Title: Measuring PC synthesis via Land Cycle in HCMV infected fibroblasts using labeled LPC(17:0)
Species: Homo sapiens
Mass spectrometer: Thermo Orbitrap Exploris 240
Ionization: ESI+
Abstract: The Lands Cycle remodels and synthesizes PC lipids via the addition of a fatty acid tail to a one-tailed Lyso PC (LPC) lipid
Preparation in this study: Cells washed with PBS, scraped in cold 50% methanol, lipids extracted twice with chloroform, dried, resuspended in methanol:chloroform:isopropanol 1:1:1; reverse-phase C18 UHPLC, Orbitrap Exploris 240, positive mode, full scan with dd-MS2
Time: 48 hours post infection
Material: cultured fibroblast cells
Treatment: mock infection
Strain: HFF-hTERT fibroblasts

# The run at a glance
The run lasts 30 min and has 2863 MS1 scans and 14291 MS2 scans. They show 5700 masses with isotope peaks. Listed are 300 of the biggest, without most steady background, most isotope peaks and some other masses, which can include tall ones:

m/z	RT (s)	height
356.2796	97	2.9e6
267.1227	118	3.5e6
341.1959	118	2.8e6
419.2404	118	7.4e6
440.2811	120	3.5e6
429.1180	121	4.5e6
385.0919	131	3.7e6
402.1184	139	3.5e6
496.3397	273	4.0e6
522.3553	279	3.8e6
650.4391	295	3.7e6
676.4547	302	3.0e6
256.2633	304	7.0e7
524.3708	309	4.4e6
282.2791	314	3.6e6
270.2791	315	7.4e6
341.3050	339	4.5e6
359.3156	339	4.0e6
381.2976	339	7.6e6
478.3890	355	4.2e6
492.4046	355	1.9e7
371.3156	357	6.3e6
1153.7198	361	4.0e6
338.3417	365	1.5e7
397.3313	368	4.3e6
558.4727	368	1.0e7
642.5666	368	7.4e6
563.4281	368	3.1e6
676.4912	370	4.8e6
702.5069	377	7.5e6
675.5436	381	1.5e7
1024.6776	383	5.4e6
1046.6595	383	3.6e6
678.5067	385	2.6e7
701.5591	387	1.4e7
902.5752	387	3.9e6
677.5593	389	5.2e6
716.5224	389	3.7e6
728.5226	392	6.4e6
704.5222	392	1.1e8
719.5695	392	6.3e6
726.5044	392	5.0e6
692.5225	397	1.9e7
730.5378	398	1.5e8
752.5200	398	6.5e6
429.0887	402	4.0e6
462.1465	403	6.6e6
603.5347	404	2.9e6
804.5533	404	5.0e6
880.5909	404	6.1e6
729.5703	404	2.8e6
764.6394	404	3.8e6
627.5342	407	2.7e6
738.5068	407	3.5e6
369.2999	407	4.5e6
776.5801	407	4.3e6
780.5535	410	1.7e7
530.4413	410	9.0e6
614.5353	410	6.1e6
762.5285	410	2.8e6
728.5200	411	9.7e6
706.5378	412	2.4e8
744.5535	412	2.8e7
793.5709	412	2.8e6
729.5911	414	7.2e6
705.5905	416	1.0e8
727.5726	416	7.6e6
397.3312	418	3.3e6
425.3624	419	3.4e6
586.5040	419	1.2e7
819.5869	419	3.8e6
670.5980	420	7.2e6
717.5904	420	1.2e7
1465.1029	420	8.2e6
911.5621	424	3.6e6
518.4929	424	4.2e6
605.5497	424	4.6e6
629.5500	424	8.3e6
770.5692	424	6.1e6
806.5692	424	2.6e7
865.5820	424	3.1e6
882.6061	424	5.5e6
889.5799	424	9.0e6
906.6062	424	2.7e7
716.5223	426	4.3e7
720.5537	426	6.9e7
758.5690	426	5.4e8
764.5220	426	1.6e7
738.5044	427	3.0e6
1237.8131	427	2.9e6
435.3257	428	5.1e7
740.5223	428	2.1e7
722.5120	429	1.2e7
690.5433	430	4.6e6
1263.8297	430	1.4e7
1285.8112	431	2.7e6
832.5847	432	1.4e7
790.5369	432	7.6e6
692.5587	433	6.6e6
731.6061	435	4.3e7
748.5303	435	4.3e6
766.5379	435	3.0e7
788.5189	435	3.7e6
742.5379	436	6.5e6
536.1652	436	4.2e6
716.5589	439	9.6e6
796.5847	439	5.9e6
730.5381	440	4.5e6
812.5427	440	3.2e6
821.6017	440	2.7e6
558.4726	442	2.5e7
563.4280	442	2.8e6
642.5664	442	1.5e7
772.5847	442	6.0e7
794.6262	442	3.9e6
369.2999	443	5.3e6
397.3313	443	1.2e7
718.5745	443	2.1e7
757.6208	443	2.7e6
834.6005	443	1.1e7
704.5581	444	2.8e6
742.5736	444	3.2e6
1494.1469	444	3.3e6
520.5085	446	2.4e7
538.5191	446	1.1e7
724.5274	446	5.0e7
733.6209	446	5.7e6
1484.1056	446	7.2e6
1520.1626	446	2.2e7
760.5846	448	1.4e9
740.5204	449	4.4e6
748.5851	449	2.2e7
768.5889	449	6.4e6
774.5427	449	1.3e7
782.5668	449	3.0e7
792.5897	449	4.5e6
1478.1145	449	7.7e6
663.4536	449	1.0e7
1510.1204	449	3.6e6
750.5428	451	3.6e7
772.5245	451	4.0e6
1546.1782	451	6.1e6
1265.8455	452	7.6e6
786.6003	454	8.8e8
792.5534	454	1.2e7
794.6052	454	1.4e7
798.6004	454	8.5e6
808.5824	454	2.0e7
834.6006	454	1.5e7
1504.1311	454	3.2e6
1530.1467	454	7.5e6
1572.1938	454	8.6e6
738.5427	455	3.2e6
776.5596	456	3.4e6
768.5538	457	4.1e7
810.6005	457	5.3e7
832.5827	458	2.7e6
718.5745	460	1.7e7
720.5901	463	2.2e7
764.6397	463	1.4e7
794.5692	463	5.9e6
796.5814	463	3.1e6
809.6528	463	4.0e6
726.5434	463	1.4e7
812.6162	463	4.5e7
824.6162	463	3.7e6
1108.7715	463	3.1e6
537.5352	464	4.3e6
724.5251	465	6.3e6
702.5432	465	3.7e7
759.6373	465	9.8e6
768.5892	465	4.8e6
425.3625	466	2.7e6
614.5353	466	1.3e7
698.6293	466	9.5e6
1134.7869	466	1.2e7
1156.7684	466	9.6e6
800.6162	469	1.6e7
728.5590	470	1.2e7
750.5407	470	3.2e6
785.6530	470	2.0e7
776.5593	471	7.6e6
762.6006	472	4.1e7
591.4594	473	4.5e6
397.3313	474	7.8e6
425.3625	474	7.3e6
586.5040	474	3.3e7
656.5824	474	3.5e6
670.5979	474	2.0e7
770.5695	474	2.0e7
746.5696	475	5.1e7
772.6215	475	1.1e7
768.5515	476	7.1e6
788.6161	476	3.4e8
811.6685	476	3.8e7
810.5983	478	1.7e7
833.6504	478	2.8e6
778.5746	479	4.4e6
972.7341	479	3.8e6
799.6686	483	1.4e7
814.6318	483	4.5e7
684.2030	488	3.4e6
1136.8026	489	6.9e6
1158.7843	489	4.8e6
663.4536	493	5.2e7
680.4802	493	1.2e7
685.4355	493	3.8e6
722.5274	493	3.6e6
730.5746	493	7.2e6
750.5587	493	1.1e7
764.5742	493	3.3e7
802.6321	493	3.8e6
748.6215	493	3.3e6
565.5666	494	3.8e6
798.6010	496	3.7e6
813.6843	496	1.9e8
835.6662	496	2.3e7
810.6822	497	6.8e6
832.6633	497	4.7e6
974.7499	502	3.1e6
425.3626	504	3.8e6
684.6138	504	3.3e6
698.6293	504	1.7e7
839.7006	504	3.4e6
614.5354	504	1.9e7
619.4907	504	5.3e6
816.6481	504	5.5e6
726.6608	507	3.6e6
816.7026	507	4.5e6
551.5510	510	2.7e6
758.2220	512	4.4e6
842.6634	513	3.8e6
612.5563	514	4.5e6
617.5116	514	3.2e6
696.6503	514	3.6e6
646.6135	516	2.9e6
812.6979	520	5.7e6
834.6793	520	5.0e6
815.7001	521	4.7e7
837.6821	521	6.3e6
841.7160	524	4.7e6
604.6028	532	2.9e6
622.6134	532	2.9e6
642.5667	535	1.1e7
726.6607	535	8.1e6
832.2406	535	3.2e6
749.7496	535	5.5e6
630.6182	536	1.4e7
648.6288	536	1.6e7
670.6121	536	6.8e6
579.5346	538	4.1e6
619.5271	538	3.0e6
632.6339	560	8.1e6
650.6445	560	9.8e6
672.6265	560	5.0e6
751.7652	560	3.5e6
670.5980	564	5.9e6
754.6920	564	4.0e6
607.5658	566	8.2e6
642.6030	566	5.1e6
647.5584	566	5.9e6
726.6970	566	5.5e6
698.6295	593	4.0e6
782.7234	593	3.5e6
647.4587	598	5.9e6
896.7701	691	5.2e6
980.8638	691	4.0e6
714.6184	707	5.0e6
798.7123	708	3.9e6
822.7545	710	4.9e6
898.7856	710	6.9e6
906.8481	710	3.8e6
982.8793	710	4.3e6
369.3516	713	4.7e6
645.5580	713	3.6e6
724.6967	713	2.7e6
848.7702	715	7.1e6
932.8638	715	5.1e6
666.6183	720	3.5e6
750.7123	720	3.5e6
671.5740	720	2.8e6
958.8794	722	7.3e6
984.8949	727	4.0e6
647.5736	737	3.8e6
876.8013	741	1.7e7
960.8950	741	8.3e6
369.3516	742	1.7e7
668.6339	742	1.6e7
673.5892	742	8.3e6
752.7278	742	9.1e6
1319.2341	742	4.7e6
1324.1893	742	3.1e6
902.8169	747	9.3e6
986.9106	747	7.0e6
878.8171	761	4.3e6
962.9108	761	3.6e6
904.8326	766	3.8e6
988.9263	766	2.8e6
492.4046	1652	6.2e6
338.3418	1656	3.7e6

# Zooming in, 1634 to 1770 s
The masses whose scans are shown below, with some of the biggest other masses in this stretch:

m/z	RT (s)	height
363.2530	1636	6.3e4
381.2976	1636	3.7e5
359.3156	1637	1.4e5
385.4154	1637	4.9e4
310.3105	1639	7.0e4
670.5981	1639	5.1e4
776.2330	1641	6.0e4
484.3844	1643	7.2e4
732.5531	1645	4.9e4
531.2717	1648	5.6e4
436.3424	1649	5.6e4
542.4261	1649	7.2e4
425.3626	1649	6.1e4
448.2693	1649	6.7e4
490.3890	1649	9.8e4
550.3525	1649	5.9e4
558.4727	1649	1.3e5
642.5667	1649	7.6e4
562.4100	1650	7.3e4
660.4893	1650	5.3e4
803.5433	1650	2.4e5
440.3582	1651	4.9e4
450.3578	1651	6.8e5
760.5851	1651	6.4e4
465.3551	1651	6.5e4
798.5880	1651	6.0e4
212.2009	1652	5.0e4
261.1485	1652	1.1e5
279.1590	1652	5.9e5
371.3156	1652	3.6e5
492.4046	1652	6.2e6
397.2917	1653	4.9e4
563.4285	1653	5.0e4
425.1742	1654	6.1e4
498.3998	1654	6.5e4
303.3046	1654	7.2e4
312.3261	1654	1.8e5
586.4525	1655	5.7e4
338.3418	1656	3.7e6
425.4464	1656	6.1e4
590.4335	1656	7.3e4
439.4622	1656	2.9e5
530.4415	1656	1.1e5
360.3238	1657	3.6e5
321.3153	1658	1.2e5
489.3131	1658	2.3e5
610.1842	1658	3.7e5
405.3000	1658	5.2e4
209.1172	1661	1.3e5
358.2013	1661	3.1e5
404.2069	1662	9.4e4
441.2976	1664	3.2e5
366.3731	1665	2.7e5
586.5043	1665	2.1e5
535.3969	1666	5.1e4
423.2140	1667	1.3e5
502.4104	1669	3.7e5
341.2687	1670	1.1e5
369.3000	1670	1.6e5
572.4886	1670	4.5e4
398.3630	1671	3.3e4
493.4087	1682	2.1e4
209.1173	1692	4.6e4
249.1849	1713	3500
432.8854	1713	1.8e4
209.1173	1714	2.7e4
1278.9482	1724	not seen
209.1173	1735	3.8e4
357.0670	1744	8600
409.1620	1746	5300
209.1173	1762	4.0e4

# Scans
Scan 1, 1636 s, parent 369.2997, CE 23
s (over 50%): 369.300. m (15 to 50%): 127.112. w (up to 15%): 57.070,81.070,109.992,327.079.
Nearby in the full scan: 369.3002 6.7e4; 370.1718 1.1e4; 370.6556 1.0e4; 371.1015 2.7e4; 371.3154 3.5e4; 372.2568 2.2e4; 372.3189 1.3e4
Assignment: The ion is C22H41O4+. (p = 0.98).
Peaks: m/z 369.300 C22H41O4+ precursor; m/z 127.112 C8H15O+; m/z 81.070 C6H9+; m/z 57.070 C4H9+

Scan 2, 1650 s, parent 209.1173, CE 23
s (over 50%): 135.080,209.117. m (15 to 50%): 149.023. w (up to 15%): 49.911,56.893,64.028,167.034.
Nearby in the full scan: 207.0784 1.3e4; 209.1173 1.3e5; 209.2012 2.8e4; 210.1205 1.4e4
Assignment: The ion is C12H17O3+. (p = 0.99).
Peaks: m/z 209.117 C12H17O3+ precursor; m/z 135.080 C9H11O+ (C3H6O2 lost)

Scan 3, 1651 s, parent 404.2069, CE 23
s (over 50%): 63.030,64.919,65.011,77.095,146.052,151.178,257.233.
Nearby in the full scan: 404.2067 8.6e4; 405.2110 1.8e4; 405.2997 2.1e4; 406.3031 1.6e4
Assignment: Ion formula probably C22H30NO6+. A better scan would help confirm this. Some main peaks are unassigned, so the spectrum may be mixed.

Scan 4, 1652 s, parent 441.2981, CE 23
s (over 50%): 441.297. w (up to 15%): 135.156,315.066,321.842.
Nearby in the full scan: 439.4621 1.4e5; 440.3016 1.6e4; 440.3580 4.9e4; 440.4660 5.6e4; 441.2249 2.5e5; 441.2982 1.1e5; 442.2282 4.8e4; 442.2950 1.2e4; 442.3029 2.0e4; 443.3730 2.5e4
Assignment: Ion formula probably C26H42NaO4+. Another ion of the same compound would help confirm this. The spectrum may be mixed.

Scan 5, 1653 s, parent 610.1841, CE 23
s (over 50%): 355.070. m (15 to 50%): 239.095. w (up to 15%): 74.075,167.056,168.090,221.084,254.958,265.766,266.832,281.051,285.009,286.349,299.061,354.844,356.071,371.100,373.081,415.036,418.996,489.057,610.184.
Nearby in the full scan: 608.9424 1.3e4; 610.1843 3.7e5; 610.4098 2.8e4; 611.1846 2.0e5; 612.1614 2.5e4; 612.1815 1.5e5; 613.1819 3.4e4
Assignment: Likely siloxane background ion. (p = 0.95)

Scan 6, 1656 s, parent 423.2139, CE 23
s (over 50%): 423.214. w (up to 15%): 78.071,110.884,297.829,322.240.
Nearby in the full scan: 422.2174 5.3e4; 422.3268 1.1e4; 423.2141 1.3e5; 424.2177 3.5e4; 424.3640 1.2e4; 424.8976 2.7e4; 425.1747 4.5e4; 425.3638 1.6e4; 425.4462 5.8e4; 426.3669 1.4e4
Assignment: Ion formula probably C24H32NaO5+. Another ion of the same compound would help confirm this.

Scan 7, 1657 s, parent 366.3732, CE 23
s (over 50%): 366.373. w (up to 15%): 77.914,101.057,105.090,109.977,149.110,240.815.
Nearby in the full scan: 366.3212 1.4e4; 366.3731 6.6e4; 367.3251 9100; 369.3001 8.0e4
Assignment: Ion formula probably C24H48NO+. A better scan would help confirm this.

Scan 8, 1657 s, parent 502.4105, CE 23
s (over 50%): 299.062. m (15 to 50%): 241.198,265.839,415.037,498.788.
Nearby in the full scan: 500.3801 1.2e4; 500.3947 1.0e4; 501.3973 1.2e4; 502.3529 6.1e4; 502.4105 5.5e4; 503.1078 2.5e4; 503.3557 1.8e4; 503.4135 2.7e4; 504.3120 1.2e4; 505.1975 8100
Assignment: Likely siloxane background ion. A better scan would help confirm this. (p = 0.93) The spectrum may be mixed.

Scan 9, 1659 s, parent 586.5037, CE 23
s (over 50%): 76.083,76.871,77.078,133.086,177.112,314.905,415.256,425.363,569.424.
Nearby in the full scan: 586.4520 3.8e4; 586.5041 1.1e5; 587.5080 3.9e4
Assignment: Ion formula probably C34H68NO6+.

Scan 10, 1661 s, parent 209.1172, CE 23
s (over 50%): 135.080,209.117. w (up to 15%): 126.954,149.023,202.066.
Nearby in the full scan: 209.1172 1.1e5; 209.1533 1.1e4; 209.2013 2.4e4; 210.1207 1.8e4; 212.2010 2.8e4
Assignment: Ion C12H17O3+, likely [M+H]+ of C12H16O3; structure open. (p = 0.77).
Peaks: m/z 209.117 C12H17O3+ precursor; m/z 135.080 C9H11O+ (C3H6O2 lost)

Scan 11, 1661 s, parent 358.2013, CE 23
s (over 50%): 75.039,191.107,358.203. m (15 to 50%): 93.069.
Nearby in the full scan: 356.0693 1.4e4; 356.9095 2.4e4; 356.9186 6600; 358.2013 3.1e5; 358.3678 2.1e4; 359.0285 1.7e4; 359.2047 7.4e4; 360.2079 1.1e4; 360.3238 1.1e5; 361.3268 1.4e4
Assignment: The ion is C21H28NO4+. (p = 0.92).
Peaks: m/z 358.203 C21H28NO4+ precursor; m/z 191.107 C12H15O2+ (C9H13NO2 lost)

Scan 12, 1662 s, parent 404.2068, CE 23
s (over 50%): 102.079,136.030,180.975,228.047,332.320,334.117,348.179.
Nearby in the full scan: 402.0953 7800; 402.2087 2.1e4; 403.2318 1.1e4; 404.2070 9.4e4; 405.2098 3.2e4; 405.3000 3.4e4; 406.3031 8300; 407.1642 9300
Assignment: Ion formula probably C22H30NO6+. Some main peaks are unassigned, so the spectrum may be mixed.

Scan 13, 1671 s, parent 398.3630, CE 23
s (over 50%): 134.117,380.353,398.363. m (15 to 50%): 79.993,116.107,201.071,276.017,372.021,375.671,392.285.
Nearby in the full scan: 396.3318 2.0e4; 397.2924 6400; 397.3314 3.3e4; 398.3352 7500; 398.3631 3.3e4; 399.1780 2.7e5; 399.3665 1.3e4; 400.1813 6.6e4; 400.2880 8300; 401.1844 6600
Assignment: The ion is C24H48NO3+. (p = 0.95).
Peaks: m/z 398.363 C24H48NO3+ precursor; m/z 380.353 C24H46NO2+ (H2O lost); m/z 134.117 C6H16NO2+; m/z 116.107 C6H14NO+

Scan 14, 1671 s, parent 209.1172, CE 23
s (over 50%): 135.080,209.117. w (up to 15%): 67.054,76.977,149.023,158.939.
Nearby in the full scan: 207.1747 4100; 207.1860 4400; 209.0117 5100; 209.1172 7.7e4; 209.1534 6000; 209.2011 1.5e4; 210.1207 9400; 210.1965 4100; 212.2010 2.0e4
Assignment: The ion is C12H17O3+. (p = 0.98).
Peaks: m/z 209.117 C12H17O3+ precursor; m/z 135.080 C9H11O+ (C3H6O2 lost)

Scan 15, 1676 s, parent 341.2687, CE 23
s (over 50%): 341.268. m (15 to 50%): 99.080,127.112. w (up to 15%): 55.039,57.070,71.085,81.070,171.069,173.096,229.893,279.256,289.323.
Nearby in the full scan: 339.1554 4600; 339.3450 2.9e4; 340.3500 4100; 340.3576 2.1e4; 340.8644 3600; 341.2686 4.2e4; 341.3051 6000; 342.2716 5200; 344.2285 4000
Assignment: The ion is C20H37O4+. (p = 0.98).
Peaks: m/z 341.268 C20H37O4+ precursor; m/z 173.096 C12H13O+; m/z 127.112 C8H15O+; m/z 99.080 C6H11O+; m/z 81.070 C6H9+; m/z 71.085 C5H11+; m/z 57.070 C4H9+

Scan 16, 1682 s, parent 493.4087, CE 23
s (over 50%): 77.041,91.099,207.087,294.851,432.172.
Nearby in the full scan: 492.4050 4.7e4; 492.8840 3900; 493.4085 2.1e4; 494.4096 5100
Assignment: Ion formula probably C30H54NO4+. What was isolated is the M+1 isotope of that ion.

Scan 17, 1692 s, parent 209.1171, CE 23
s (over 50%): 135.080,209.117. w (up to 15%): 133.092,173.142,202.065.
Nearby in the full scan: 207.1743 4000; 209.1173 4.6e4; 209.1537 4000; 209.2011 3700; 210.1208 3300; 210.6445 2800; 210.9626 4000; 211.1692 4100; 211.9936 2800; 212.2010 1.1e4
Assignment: The ion is C12H17O3+. (p = 0.98).
Peaks: m/z 209.117 C12H17O3+ precursor; m/z 135.080 C9H11O+ (C3H6O2 lost)

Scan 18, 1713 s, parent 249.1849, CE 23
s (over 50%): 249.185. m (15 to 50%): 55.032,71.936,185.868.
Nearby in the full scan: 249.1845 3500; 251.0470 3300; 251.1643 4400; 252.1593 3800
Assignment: Ion formula probably C16H25O2+. Some main peaks are unassigned, so the spectrum may be mixed.

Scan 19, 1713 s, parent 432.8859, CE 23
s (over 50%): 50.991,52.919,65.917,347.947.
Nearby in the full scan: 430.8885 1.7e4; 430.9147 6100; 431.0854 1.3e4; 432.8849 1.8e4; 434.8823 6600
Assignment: Likely inorganic or metal-containing ion. (p = 0.65)

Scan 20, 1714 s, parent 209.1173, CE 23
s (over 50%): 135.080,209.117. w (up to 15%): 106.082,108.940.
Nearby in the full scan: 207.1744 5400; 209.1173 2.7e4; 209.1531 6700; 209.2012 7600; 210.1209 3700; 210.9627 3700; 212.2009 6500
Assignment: The ion is C12H17O3+. (p = 0.98).
Peaks: m/z 209.117 C12H17O3+ precursor; m/z 135.080 C9H11O+ (C3H6O2 lost)

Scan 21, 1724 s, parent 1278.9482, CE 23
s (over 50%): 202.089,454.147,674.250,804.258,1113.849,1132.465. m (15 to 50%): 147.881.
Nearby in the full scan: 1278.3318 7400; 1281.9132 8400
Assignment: Ion formula probably C65H124N13O12+. Some main peaks are unassigned, so the spectrum may be mixed.

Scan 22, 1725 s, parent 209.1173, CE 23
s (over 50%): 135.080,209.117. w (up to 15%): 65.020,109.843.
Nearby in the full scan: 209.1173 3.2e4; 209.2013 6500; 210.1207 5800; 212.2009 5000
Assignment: The ion is C12H17O3+. (p = 0.93).
Possible structures for C12H16O3 [M+H]+ (probability): ethyl 2-(4-methoxyphenyl)propanoate, CCOC(=O)C(C)c1ccc(OC)cc1: 10%; none of these: 90%
Peaks: m/z 209.117 C12H17O3+ precursor; m/z 135.080 C9H11O+ (C3H6O2 lost)

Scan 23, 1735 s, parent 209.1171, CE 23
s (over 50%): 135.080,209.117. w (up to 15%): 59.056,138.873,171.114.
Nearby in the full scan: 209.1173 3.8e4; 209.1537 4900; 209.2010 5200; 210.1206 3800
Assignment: The ion is C12H17O3+. (p = 0.97).
Peaks: m/z 209.117 C12H17O3+ precursor; m/z 135.080 C9H11O+ (C3H6O2 lost)

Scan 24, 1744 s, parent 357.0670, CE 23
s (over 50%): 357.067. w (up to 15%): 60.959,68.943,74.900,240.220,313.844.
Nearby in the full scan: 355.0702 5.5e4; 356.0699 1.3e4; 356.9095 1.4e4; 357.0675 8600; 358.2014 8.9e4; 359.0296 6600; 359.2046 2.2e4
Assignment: Likely inorganic or metal-containing ion. (p = 0.65) The spectrum may be mixed.

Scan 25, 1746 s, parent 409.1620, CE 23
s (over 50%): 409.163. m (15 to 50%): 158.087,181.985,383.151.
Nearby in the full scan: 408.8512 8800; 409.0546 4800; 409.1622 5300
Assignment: Ion formula probably C22H26NaO6+. The spectrum may be mixed.

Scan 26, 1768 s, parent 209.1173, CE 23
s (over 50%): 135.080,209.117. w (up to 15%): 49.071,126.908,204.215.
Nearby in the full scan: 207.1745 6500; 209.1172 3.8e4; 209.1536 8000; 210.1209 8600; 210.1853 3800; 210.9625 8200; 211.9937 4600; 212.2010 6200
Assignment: The ion is C12H17O3+. (p = 0.94).
Peaks: m/z 209.117 C12H17O3+ precursor; m/z 135.080 C9H11O+ (C3H6O2 lost)

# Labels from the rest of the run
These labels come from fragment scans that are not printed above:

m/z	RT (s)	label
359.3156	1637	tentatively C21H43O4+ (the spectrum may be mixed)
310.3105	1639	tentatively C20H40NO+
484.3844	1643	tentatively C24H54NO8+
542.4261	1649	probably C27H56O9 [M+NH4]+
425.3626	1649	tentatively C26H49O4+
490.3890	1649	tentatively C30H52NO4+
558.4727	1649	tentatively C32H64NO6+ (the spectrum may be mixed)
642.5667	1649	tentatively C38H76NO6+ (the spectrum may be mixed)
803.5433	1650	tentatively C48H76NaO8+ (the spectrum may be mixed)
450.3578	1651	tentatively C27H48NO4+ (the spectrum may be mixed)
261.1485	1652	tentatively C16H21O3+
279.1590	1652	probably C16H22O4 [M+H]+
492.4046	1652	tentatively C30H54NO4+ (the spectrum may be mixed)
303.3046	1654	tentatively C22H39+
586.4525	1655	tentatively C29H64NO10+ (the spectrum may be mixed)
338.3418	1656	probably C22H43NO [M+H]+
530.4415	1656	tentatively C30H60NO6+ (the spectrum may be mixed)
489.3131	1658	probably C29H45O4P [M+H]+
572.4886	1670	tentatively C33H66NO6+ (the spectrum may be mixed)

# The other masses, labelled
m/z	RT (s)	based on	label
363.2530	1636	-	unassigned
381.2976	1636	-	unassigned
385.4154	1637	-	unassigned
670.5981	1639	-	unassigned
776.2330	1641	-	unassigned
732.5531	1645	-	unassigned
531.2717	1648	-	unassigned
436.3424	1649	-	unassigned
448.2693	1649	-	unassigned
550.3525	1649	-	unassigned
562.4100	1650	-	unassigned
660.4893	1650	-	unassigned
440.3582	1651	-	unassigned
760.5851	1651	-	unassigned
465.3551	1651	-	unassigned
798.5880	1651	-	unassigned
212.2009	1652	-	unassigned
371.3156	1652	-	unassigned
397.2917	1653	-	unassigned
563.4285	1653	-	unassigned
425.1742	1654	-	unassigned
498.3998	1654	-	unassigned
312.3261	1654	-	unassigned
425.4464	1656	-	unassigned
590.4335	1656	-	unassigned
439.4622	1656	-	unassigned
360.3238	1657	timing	probably [M+Na]+ of the molecule that gives 338.3418 (C22H43NO)
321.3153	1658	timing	probably [M+H-NH3]+ of the molecule that gives 338.3418 (C22H43NO)
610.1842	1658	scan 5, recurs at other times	probably a siloxane background ion (perhaps background, or a peak's tail)
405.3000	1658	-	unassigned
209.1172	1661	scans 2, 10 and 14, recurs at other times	probably C12H16O3 [M+H]+ (perhaps background, or a peak's tail)
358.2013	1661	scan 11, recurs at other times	C21H28NO4+ (perhaps background, or a peak's tail)
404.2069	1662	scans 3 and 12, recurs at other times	tentatively C22H30NO6+ (the spectrum may be mixed) (perhaps background, or a peak's tail)
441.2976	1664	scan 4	tentatively C26H42NaO4+ (the spectrum may be mixed)
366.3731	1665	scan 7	tentatively C24H48NO+
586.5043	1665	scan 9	tentatively C34H68NO6+
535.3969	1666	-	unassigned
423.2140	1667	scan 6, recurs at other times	tentatively C24H32NaO5+ (perhaps background, or a peak's tail)
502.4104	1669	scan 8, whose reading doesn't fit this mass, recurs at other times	unassigned (perhaps background, or a peak's tail)
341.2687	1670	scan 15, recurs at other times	C20H37O4+ (perhaps background, or a peak's tail)
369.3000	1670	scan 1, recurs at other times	C22H41O4+ (perhaps background, or a peak's tail)
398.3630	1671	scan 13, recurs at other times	C24H48NO3+ (perhaps background, or a peak's tail)
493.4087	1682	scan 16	perhaps an isotope peak of C30H54NO4+
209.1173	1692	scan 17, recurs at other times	C12H17O3+ (perhaps background, or a peak's tail)
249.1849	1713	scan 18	tentatively C16H25O2+ (the spectrum may be mixed)
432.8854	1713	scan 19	probably an inorganic or metal-containing ion
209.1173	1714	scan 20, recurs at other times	C12H17O3+ (perhaps background, or a peak's tail)
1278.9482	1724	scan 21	tentatively C65H124N13O12+ (the spectrum may be mixed) (not in the survey scan, so doubtful)
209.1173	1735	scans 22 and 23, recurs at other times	C12H17O3+ (perhaps background, or a peak's tail)
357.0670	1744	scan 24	probably an inorganic or metal-containing ion
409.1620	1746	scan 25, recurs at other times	tentatively C22H26NaO6+ (the spectrum may be mixed) (perhaps background, or a peak's tail)
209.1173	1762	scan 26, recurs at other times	C12H17O3+ (perhaps background, or a peak's tail)

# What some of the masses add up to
- At 1656 s, 3 masses probably come from one molecule, C22H43NO: 338.3418 [M+H]+, 360.3238 [M+Na]+ and 321.3153 [M+H-NH3]+.